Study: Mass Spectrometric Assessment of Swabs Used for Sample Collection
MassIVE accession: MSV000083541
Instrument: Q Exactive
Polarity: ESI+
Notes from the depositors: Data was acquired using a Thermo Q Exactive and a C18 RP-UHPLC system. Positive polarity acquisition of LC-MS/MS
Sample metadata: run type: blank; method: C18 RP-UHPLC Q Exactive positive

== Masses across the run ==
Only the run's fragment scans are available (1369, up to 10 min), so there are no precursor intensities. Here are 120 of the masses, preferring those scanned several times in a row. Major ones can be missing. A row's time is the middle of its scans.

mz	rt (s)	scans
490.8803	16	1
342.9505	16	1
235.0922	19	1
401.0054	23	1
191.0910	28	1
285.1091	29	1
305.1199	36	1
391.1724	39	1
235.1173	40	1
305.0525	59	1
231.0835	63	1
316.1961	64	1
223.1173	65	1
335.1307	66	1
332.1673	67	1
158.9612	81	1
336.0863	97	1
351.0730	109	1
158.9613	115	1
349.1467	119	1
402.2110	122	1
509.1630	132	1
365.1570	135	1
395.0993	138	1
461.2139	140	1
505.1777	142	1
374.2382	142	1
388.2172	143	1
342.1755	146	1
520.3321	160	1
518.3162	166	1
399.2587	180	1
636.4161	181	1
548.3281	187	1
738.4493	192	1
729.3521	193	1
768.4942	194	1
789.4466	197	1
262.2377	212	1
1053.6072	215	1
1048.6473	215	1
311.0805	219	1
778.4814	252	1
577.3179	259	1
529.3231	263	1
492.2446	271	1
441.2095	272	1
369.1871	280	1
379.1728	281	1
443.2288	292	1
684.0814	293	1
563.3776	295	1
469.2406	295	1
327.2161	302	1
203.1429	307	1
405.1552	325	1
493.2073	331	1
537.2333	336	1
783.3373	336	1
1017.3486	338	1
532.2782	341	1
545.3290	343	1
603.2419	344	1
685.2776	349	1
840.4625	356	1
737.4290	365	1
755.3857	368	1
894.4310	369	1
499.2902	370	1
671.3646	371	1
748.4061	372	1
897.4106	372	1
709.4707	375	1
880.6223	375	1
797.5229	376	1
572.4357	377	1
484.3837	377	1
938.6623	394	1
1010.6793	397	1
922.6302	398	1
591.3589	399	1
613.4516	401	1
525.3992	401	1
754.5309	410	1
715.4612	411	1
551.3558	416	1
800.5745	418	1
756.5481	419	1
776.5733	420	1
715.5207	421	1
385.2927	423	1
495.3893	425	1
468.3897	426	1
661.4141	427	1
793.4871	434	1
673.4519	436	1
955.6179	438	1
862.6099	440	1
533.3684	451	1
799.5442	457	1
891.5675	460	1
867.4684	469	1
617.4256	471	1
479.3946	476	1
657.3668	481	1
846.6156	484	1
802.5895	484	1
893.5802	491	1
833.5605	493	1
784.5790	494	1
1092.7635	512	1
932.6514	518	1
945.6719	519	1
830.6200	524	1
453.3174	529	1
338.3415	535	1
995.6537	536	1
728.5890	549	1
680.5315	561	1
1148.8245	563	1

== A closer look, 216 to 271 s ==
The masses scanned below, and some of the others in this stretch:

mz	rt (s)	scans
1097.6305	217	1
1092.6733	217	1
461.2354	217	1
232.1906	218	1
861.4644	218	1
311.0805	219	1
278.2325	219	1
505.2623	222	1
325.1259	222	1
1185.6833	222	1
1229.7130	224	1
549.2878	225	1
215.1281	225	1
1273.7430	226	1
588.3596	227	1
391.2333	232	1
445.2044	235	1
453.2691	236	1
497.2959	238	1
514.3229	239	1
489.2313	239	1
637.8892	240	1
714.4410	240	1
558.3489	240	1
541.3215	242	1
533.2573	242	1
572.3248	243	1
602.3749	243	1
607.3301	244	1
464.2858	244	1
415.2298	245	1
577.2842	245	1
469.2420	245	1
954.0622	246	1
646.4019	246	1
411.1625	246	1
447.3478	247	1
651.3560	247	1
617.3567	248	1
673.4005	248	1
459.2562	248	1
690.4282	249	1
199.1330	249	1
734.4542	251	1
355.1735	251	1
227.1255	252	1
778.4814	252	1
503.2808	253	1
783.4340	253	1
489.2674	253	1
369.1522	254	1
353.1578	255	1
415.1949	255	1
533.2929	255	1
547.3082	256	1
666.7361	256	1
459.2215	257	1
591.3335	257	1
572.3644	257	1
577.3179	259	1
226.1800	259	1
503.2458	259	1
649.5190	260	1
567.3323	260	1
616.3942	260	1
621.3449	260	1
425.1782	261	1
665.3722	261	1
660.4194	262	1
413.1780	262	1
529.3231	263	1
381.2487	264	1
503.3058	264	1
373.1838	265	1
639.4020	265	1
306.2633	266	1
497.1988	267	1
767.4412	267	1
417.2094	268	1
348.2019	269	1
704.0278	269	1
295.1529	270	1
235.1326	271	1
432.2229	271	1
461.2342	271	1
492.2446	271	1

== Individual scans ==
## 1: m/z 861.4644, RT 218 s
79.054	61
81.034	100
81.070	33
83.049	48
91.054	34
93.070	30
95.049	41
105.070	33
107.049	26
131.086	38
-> By mass alone: 131.086 C10H11+, 105.070 C8H9+, 93.070 C7H9+, 91.054 C7H7+, 81.070 C6H9+, 79.054 C6H7+. Formula: undetermined. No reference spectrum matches.

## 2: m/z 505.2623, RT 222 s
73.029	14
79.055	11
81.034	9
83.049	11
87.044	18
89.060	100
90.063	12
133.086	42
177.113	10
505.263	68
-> Ion formula probably C22H42NaO11+. Another ion of the same compound would help confirm this.
Fragment ions:
505.263: C22H42NaO11+ (precursor)
89.060: C4H9O2+
87.044: C4H7O2+
83.049: C5H7O+
81.034: C5H5O+
79.055: C6H7+
73.029: C3H5O2+

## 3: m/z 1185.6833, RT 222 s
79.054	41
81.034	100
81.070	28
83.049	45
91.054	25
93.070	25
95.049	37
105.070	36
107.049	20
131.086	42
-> Ion formula probably C52H106NaO27+. Another ion of the same compound would help confirm this.
Fragment ions:
131.086: C10H11+
107.049: C7H7O+
105.070: C8H9+
95.049: C6H7O+
93.070: C7H9+
91.054: C7H7+
83.049: C5H7O+
81.070: C6H9+
81.034: C5H5O+
79.054: C6H7+

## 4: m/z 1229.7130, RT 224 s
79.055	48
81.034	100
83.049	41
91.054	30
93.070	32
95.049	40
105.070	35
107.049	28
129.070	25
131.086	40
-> Likely formula C28H54O14 ([2M+H]+, ion C56H109O28+). Another ion of the same compound would help confirm this.
Fragment ions:
131.086: C10H11+
129.070: C10H9+
107.049: C7H7O+
105.070: C8H9+
95.049: C6H7O+
93.070: C7H9+
91.054: C7H7+
83.049: C5H7O+
81.034: C5H5O+
79.055: C6H7+

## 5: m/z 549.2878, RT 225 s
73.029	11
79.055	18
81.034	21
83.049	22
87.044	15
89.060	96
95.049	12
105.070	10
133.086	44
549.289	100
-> [M+Na]+ of C24H46O12; best candidate, uncertain: O=C(CCCCCCC(=O)OCCOCCOCCOCCO)OCCOCCOCCOCCO. Another ion of the same compound would help confirm this.
Fragment ions:
549.289: C24H46NaO12+ (precursor)
105.070: C8H9+
95.049: C6H7O+
89.060: C4H9O2+
87.044: C4H7O2+
83.049: C5H7O+
81.034: C5H5O+
79.055: C6H7+
73.029: C3H5O2+

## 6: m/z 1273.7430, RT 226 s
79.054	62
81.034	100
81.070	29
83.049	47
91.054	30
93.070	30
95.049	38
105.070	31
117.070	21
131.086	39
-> By mass alone: 131.086 C10H11+, 117.070 C9H9+, 105.070 C8H9+, 93.070 C7H9+, 91.054 C7H7+, 83.049 C5H7O+, 81.070 C6H9+, 79.054 C6H7+. Formula: undetermined. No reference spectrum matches.

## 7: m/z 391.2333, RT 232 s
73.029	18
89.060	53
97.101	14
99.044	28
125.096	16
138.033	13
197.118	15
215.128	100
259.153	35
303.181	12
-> Likely formula C19H34O8 ([M+H]+, ion C19H35O8+).
Fragment ions:
303.181: C15H27O6+ (loss of C4H8O2)
259.153: C13H23O5+ (loss of C6H12O3)
215.128: C11H19O4+ (loss of C8H16O4)
197.118: C11H17O3+ (loss of C8H18O5)
125.096: C8H13O+
99.044: C5H7O2+
97.101: C7H13+
89.060: C4H9O2+
73.029: C3H5O2+
Candidates for C19H34O8 [M+H]+, with the chance of each:
O=C1CCCCCCCC(=O)OCCOCCOCCOCCOCCO1 (in silico), p=0.19
other, p=0.81

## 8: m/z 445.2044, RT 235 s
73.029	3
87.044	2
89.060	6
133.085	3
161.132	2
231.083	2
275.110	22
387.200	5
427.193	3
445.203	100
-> Likely formula C19H34O10 ([M+Na]+, ion C19H34NaO10+). This scan alone may not settle the call.
Fragment ions:
445.203: C19H34NaO10+ (precursor)
427.193: C19H32NaO9+ (loss of H2O)
275.110: C10H20NaO7+ (loss of C9H14O3)
231.083: C8H16NaO6+
161.132: C12H17+
89.060: C4H9O2+
87.044: C4H7O2+
73.029: C3H5O2+

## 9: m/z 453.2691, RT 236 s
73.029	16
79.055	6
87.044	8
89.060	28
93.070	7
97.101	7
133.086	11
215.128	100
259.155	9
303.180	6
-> Likely formula C21H40O10 ([M+H]+, ion C21H41O10+).
Fragment ions:
303.180: C15H27O6+ (loss of C6H14O4)
259.155: C13H23O5+ (loss of C8H18O5)
215.128: C11H19O4+
97.101: C7H13+
93.070: C7H9+
89.060: C4H9O2+
87.044: C4H7O2+
79.055: C6H7+
73.029: C3H5O2+
Candidates for C21H40O10 [M+H]+, with the chance of each:
O=C(CCCCCCCC(=O)OCCOCCOCCO)OCCOCCOCCO (in silico), p=0.09
O=C(CCCCCCCC(=O)OCCOCCOCCOCCO)OCCOCCO (in silico), p=0.07
other, p=0.84

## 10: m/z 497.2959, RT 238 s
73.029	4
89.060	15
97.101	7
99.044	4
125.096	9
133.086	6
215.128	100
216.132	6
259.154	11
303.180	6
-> Likely formula C23H44O11 ([M+H]+, ion C23H45O11+).
Fragment ions:
303.180: C15H27O6+ (loss of C8H18O5)
259.154: C13H23O5+
215.128: C11H19O4+
125.096: C8H13O+
97.101: C7H13+
89.060: C4H9O2+
73.029: C3H5O2+
Candidates for C23H44O11 [M+H]+, with the chance of each:
O=C(CCCCCCCC(=O)OCCOCCOCCOCCO)OCCOCCOCCO (in silico), p=0.08
O=C(O)CCCCCCCC(=O)OCCOCCOCCOCCOCCOCCOCCO (in silico), p=0.05
other, p=0.87

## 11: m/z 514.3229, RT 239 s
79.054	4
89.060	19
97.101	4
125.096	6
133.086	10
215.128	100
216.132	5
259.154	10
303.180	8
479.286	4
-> Elutes with scan 10, and the two masses fit one molecule, C23H44O11, as [M+H]+ there and [M+NH4]+ here. The ion is then C23H48NO11+.
Fragment ions:
259.154: C13H23O5+
215.128: C11H19O4+
125.096: C8H13O+
97.101: C7H13+
89.060: C4H9O2+

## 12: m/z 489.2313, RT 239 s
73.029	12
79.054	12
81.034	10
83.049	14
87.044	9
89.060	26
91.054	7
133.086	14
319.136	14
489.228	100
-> Likely formula C21H38O11 ([M+Na]+, ion C21H38NaO11+). This scan alone may not settle the call.
Fragment ions:
489.228: C21H38NaO11+ (precursor)
319.136: C12H24NaO8+ (loss of C9H14O3)
91.054: C7H7+
89.060: C4H9O2+
87.044: C4H7O2+
83.049: C5H7O+
81.034: C5H5O+
79.054: C6H7+
73.029: C3H5O2+

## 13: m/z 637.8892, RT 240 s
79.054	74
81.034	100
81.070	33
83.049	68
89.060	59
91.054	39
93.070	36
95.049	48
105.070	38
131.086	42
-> By mass alone: 131.086 C10H11+, 105.070 C8H9+, 93.070 C7H9+, 91.054 C7H7+, 89.060 C4H9O2+, 81.070 C6H9+, 79.054 C6H7+. Formula: undetermined. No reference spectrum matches.

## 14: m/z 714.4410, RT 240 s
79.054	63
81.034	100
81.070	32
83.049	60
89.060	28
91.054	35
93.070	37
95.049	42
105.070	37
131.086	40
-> By mass alone: 131.086 C10H11+, 105.070 C8H9+, 93.070 C7H9+, 91.054 C7H7+, 89.060 C4H9O2+, 81.070 C6H9+, 79.054 C6H7+. Ranked ion formulas (unconfirmed): C37H64NO12+ 0.39. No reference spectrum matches.

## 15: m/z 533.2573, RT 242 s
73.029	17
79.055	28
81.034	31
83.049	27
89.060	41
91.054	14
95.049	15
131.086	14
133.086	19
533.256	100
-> By mass alone: 131.086 C10H11+, 91.054 C7H7+, 89.060 C4H9O2+, 83.049 C5H7O+, 81.034 C5H5O+, 79.055 C6H7+, 73.029 C3H5O2+. Ranked ion formulas (unconfirmed): C25H41O12+ 0.29; C20H41N2O14+ 0.16. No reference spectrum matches.

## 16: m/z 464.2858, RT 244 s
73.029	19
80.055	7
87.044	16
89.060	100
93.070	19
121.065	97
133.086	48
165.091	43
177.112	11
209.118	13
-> [M+NH4]+ of C22H38O9; best candidate, uncertain: OCCOCCOCCOCCOCCOCCOCCOCCOc1ccccc1.
Fragment ions:
209.118: C12H17O3+
165.091: C10H13O2+
121.065: C8H9O+
93.070: C7H9+
89.060: C4H9O2+
87.044: C4H7O2+
73.029: C3H5O2+
Candidates for C22H38O9 [M+NH4]+, with the chance of each:
OCCOCCOCCOCCOCCOCCOCCOCCOc1ccccc1, p=0.57
C#CCOCCOCCOCCOCCOCCOCCOCCOCCOCC#C, p=0.03
other, p=0.40

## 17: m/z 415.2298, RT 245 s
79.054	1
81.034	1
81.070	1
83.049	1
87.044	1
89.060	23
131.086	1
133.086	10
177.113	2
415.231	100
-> Ion formula probably C21H35O8+. This scan alone may not settle the call.
Fragment ions:
415.231: C21H35O8+ (precursor)
89.060: C4H9O2+
87.044: C4H7O2+
83.049: C5H7O+
81.070: C6H9+
81.034: C5H5O+
79.054: C6H7+

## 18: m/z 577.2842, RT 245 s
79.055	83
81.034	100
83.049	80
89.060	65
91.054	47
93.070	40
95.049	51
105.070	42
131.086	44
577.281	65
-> Likely formula C25H46O13 ([M+Na]+, ion C25H46NaO13+). Another ion of the same compound would help confirm this.
Fragment ions:
577.281: C25H46NaO13+ (precursor)
131.086: C10H11+
105.070: C8H9+
95.049: C6H7O+
93.070: C7H9+
91.054: C7H7+
89.060: C4H9O2+
83.049: C5H7O+
81.034: C5H5O+
79.055: C6H7+

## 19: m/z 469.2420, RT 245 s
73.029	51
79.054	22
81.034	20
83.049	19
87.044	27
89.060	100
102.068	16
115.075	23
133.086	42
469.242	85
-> Elutes with scan 16, and the two masses fit one molecule, C22H38O9, as [M+NH4]+ there and [M+Na]+ here. So this ion is probably C22H38NaO9+.
Fragment ions:
469.242: C22H38NaO9+ (precursor)
115.075: C6H11O2+
89.060: C4H9O2+
87.044: C4H7O2+
83.049: C5H7O+
81.034: C5H5O+
79.054: C6H7+
73.029: C3H5O2+

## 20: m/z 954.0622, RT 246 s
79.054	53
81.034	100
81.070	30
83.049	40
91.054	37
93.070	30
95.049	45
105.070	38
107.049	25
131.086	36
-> By mass alone: 131.086 C10H11+, 105.070 C8H9+, 93.070 C7H9+, 91.054 C7H7+, 81.070 C6H9+, 79.054 C6H7+. Formula: undetermined. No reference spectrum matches.

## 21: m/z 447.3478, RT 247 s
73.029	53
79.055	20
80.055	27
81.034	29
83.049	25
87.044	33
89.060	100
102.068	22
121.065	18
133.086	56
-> By mass alone: 89.060 C4H9O2+, 87.044 C4H7O2+, 83.049 C5H7O+, 79.055 C6H7+, 73.029 C3H5O2+. Formula: undetermined. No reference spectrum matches.

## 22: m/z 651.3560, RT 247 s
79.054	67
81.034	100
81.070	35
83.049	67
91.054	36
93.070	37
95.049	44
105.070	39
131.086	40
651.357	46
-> Likely formula C29H56O14 ([M+Na]+, ion C29H56NaO14+). Another ion of the same compound would help confirm this.
Fragment ions:
651.357: C29H56NaO14+ (precursor)
131.086: C10H11+
105.070: C8H9+
95.049: C6H7O+
93.070: C7H9+
91.054: C7H7+
83.049: C5H7O+
81.070: C6H9+
81.034: C5H5O+
79.054: C6H7+

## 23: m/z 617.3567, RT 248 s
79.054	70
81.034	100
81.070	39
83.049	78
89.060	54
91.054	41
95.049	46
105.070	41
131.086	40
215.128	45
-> By mass alone: 131.086 C10H11+, 105.070 C8H9+, 91.054 C7H7+, 89.060 C4H9O2+, 81.070 C6H9+, 79.054 C6H7+. Formula: undetermined. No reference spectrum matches.

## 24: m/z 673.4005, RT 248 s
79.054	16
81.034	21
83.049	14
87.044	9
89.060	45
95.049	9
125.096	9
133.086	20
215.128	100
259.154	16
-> Ion formula probably C31H61O15+.
Fragment ions:
259.154: C13H23O5+
215.128: C11H19O4+
125.096: C8H13O+
95.049: C6H7O+
89.060: C4H9O2+
87.044: C4H7O2+
83.049: C5H7O+
81.034: C5H5O+
79.054: C6H7+
Candidates for C31H60O15 [M+H]+, with the chance of each:
O=C(O)CCCCCCCC(=O)OCCOCCOCCOCCOCCOCCOCCOCCOCCOCCOCCO (in silico), p=0.21
other, p=0.79

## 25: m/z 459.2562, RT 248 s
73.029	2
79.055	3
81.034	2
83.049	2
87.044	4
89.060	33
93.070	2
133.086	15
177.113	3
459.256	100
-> By mass alone: 93.070 C7H9+, 89.060 C4H9O2+, 87.044 C4H7O2+, 79.055 C6H7+, 73.029 C3H5O2+. Formula: undetermined. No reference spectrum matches.

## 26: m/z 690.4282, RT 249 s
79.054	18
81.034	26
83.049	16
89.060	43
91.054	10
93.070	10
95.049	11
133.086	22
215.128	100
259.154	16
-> By mass alone: 93.070 C7H9+, 91.054 C7H7+, 89.060 C4H9O2+, 79.054 C6H7+. Ranked ion formulas (unconfirmed): C31H64NO15+ 0.16. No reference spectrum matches.

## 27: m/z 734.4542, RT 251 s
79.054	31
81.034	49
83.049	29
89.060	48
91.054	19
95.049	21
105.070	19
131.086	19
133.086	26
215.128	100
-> Likely formula C33H64O16 ([M+NH4]+, ion C33H68NO16+). This scan alone may not settle the call.
Fragment ions:
215.128: C11H19O4+
131.086: C10H11+
105.070: C8H9+
95.049: C6H7O+
91.054: C7H7+
89.060: C4H9O2+
83.049: C5H7O+
81.034: C5H5O+
79.054: C6H7+

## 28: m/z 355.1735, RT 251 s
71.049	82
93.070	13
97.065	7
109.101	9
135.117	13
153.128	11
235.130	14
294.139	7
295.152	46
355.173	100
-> Likely formula C16H28O7 ([M+Na]+, ion C16H28NaO7+).
Fragment ions:
355.173: C16H28NaO7+ (precursor)
295.152: C14H24NaO5+ (loss of C2H4O2)
235.130: C12H20NaO3+ (loss of C4H8O4)
153.128: C10H17O+
135.117: C10H15+
109.101: C8H13+
97.065: C6H9O+
93.070: C7H9+
71.049: C4H7O+

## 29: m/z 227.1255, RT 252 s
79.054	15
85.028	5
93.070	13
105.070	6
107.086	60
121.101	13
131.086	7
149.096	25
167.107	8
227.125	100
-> Ion formula probably C10H20NaO4+.
Fragment ions:
227.125: C10H20NaO4+ (precursor)
167.107: C10H15O2+
149.096: C10H13O+
131.086: C10H11+
121.101: C9H13+
107.086: C8H11+
105.070: C8H9+
93.070: C7H9+
85.028: C4H5O2+
79.054: C6H7+

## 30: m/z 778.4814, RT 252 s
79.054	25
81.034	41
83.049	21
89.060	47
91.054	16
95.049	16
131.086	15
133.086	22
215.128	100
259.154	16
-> Likely formula C35H68O17 ([M+NH4]+, ion C35H72NO17+).
Fragment ions:
259.154: C13H23O5+
215.128: C11H19O4+
131.086: C10H11+
95.049: C6H7O+
91.054: C7H7+
89.060: C4H9O2+
83.049: C5H7O+
81.034: C5H5O+
79.054: C6H7+
Candidates for C35H68O17 [M+NH4]+, with the chance of each:
O=C(O)CCCCCCCC(=O)OCCOCCOCCOCCOCCOCCOCCOCCOCCOCCOCCOCCOCCO (in silico), p=0.22
other, p=0.78

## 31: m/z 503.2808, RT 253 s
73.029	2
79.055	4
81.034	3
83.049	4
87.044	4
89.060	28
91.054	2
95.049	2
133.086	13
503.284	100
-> By mass alone: 91.054 C7H7+, 89.060 C4H9O2+, 87.044 C4H7O2+, 79.055 C6H7+, 73.029 C3H5O2+. Formula: undetermined. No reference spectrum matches.

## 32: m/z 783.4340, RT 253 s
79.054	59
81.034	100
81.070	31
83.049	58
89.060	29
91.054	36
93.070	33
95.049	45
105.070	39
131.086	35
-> Elutes with scan 30, and the two masses fit one molecule, C35H68O17, as [M+NH4]+ there and [M+Na]+ here. The ion is then C35H68NaO17+.
Fragment ions:
131.086: C10H11+
105.070: C8H9+
95.049: C6H7O+
93.070: C7H9+
91.054: C7H7+
89.060: C4H9O2+
83.049: C5H7O+
81.070: C6H9+
81.034: C5H5O+
79.054: C6H7+

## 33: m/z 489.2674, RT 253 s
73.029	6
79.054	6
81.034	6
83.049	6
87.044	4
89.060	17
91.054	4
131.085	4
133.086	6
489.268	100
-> By mass alone: 131.085 C10H11+, 91.054 C7H7+, 89.060 C4H9O2+, 87.044 C4H7O2+, 79.054 C6H7+, 73.029 C3H5O2+. Ranked ion formulas (unconfirmed): C24H41O10+ 0.44. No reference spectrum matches.

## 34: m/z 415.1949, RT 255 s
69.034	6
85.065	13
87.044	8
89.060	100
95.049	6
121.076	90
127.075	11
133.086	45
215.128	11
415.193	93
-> By mass alone: 121.076 C7H9N2+, 89.060 C4H9O2+, 87.044 C4H7O2+. Formula: undetermined. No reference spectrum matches.

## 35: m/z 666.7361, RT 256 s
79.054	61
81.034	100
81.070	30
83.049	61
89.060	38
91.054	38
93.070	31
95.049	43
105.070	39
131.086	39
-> By mass alone: 131.086 C10H11+, 105.070 C8H9+, 93.070 C7H9+, 91.054 C7H7+, 89.060 C4H9O2+, 81.070 C6H9+, 79.054 C6H7+. Formula: undetermined. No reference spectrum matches.

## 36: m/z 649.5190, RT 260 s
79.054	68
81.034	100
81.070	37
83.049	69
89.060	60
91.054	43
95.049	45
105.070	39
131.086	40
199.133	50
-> Ion formula probably C43H69O4+.
Fragment ions:
199.133: C11H19O3+
131.086: C10H11+
105.070: C8H9+
95.049: C6H7O+
91.054: C7H7+
83.049: C5H7O+
81.070: C6H9+
81.034: C5H5O+
79.054: C6H7+

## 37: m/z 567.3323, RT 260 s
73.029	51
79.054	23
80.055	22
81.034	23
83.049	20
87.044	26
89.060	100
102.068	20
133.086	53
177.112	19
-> Ranked ion formulas (unconfirmed): C34H47O7+ 0.54. Under C34H47O7+: fragments: 87.044 C4H7O2+, 83.049 C5H7O+, 81.034 C5H5O+, 79.054 C6H7+, 73.029 C3H5O2+. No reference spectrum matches.

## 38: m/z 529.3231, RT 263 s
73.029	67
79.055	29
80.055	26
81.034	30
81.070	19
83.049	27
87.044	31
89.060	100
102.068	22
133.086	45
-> By mass alone: 89.060 C4H9O2+, 87.044 C4H7O2+, 81.070 C6H9+, 79.055 C6H7+, 73.029 C3H5O2+. Ranked ion formulas (unconfirmed): C24H49O12+ 0.23. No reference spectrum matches.

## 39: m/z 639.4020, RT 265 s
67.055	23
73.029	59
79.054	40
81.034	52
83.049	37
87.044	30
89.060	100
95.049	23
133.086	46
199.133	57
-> By mass alone: 89.060 C4H9O2+, 87.044 C4H7O2+, 79.054 C6H7+, 73.029 C3H5O2+, 67.055 C5H7+. Ranked ion formulas (unconfirmed): C35H60O8P+ 0.26. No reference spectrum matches.

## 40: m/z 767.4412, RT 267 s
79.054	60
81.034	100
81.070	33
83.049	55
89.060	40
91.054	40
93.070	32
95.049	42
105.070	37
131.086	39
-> By mass alone: 131.086 C10H11+, 105.070 C8H9+, 93.070 C7H9+, 91.054 C7H7+, 89.060 C4H9O2+, 81.070 C6H9+, 79.054 C6H7+. Formula: undetermined. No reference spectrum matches.

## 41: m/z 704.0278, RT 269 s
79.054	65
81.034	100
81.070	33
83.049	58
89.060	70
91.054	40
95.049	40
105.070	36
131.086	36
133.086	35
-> By mass alone: 131.086 C10H11+, 105.070 C8H9+, 91.054 C7H7+, 89.060 C4H9O2+, 81.070 C6H9+, 79.054 C6H7+. Formula: undetermined. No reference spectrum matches.

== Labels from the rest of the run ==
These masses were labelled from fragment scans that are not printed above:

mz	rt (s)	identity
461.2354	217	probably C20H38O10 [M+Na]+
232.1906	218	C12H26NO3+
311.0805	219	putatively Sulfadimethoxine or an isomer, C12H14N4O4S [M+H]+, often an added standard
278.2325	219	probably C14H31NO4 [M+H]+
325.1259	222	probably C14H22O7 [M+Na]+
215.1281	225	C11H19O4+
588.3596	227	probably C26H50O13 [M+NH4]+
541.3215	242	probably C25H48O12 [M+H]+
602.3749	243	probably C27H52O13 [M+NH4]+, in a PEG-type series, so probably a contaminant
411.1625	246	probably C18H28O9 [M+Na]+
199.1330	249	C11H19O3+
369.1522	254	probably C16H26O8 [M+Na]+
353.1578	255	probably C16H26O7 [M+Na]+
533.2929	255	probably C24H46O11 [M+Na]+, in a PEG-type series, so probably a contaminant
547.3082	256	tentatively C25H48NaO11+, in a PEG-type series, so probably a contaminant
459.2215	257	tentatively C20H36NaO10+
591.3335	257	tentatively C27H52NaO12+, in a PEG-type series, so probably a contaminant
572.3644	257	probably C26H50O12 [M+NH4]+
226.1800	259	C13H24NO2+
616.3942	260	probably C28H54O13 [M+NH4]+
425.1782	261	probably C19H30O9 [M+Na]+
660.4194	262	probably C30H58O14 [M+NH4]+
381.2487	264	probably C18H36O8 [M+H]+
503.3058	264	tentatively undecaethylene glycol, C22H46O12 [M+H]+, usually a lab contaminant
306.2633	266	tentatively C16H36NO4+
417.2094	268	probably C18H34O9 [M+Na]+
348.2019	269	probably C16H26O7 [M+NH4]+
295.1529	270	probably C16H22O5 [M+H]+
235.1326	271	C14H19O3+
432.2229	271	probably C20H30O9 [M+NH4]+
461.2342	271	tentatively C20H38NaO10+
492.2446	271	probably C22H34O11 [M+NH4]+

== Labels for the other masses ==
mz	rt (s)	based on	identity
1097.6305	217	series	likely an ethoxylated polymer, in a series with steps of C2H4O
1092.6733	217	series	likely an ethoxylated polymer, in a series with steps of C2H4O
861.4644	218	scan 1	unknown
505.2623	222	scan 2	tentatively C22H42NaO11+
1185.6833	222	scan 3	tentatively C52H106NaO27+
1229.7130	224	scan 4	probably C28H54O14 [2M+H]+
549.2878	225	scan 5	tentatively O=C(CCCCCCC(=O)OCCOCCOCCOCCO)OCCOCCOCCOCCO, C24H46O12 [M+Na]+, usually a lab contaminant
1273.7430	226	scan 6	unknown
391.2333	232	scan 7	probably C19H34O8 [M+H]+
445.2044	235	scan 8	probably C19H34O10 [M+Na]+
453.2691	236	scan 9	probably C21H40O10 [M+H]+
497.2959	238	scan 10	probably C23H44O11 [M+H]+
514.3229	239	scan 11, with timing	probably [M+NH4]+ of the molecule that gives 497.2959 (C23H44O11)
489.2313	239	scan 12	probably C21H38O11 [M+Na]+
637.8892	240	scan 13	unknown
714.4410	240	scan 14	unknown
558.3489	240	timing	probably [M+NH4]+ of the molecule that gives 541.3215 (C25H48O12)
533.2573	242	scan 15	unknown
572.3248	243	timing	probably [M+NH4]+ of the molecule that gives 577.2842 (C25H46O13)
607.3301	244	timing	probably [M+Na]+ of the molecule that gives 602.3749 (C27H52O13), in a PEG-type series, so probably a contaminant
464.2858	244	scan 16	tentatively OCCOCCOCCOCCOCCOCCOCCOCCOc1ccccc1, C22H38O9 [M+NH4]+, usually a lab contaminant
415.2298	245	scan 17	tentatively C21H35O8+, in a PEG-type series, so probably a contaminant
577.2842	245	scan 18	probably C25H46O13 [M+Na]+
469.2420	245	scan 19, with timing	probably [M+Na]+ of the molecule that gives 464.2858 (tentatively OCCOCCOCCOCCOCCOCCOCCOCCOc1ccccc1), usually a lab contaminant
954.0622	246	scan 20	unknown
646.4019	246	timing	probably [M+NH4]+ of the molecule that gives 651.3560 (C29H56O14)
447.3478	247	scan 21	unknown
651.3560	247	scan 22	probably C29H56O14 [M+Na]+
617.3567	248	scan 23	unknown
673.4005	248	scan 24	tentatively C31H61O15+
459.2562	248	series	likely an ethoxylated polymer, in a series with steps of C2H4O
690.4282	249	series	likely an ethoxylated polymer, in a series with steps of C2H4O
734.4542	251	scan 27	probably C33H64O16 [M+NH4]+, in a PEG-type series, so probably a contaminant
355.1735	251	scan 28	probably C16H28O7 [M+Na]+
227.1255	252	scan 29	tentatively C10H20NaO4+
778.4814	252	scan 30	probably C35H68O17 [M+NH4]+, in a PEG-type series, so probably a contaminant
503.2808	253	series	likely an ethoxylated polymer, in a series with steps of C2H4O
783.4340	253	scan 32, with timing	probably [M+Na]+ of the molecule that gives 778.4814 (C35H68O17), in a PEG-type series, so probably a contaminant
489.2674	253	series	likely an ethoxylated polymer, in a series with steps of C2H4O
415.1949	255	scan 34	unknown
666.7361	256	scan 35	unknown
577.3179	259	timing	probably [M+Na]+ of the molecule that gives 572.3644 (C26H50O12)
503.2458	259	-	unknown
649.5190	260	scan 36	tentatively C43H69O4+
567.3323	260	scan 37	unknown
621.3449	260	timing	probably [M+Na]+ of the molecule that gives 616.3942 (C28H54O13)
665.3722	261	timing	probably [M+Na]+ of the molecule that gives 660.4194 (C30H58O14)
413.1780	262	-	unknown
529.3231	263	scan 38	unknown
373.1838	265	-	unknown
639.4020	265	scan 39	unknown
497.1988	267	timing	probably [M+Na]+ of the molecule that gives 492.2446 (C22H34O11)
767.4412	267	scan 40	unknown
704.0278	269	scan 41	unknown

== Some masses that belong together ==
- At 238 s, 2 masses probably come from one molecule, C23H44O11: 497.2959 [M+H]+ and 514.3229 [M+NH4]+.
- At 242 s, 2 masses probably come from one molecule, C25H48O12: 541.3215 [M+H]+ and 558.3489 [M+NH4]+.
- At 243 s, 2 masses probably come from one molecule, C27H52O13, in a PEG-type series, so probably a contaminant: 602.3749 [M+NH4]+ and 607.3301 [M+Na]+.
- At 244 s, 2 masses probably come from one molecule, tentatively OCCOCCOCCOCCOCCOCCOCCOCCOc1ccccc1 (C22H38O9), usually a lab contaminant: 464.2858 [M+NH4]+ and 469.2420 [M+Na]+.
- At 245 s, 2 masses probably come from one molecule, C25H46O13: 577.2842 [M+Na]+ and 572.3248 [M+NH4]+.
- At 247 s, 2 masses probably come from one molecule, C29H56O14: 651.3560 [M+Na]+ and 646.4019 [M+NH4]+.
- At 252 s, 2 masses probably come from one molecule, C35H68O17, in a PEG-type series, so probably a contaminant: 778.4814 [M+NH4]+ and 783.4340 [M+Na]+.
- At 257 s, 2 masses probably come from one molecule, C26H50O12: 572.3644 [M+NH4]+ and 577.3179 [M+Na]+.
- At 260 s, 2 masses probably come from one molecule, C28H54O13: 616.3942 [M+NH4]+ and 621.3449 [M+Na]+.
- At 262 s, 2 masses probably come from one molecule, C30H58O14: 660.4194 [M+NH4]+ and 665.3722 [M+Na]+.
- At 271 s, 2 masses probably come from one molecule, C22H34O11: 492.2446 [M+NH4]+ and 497.1988 [M+Na]+.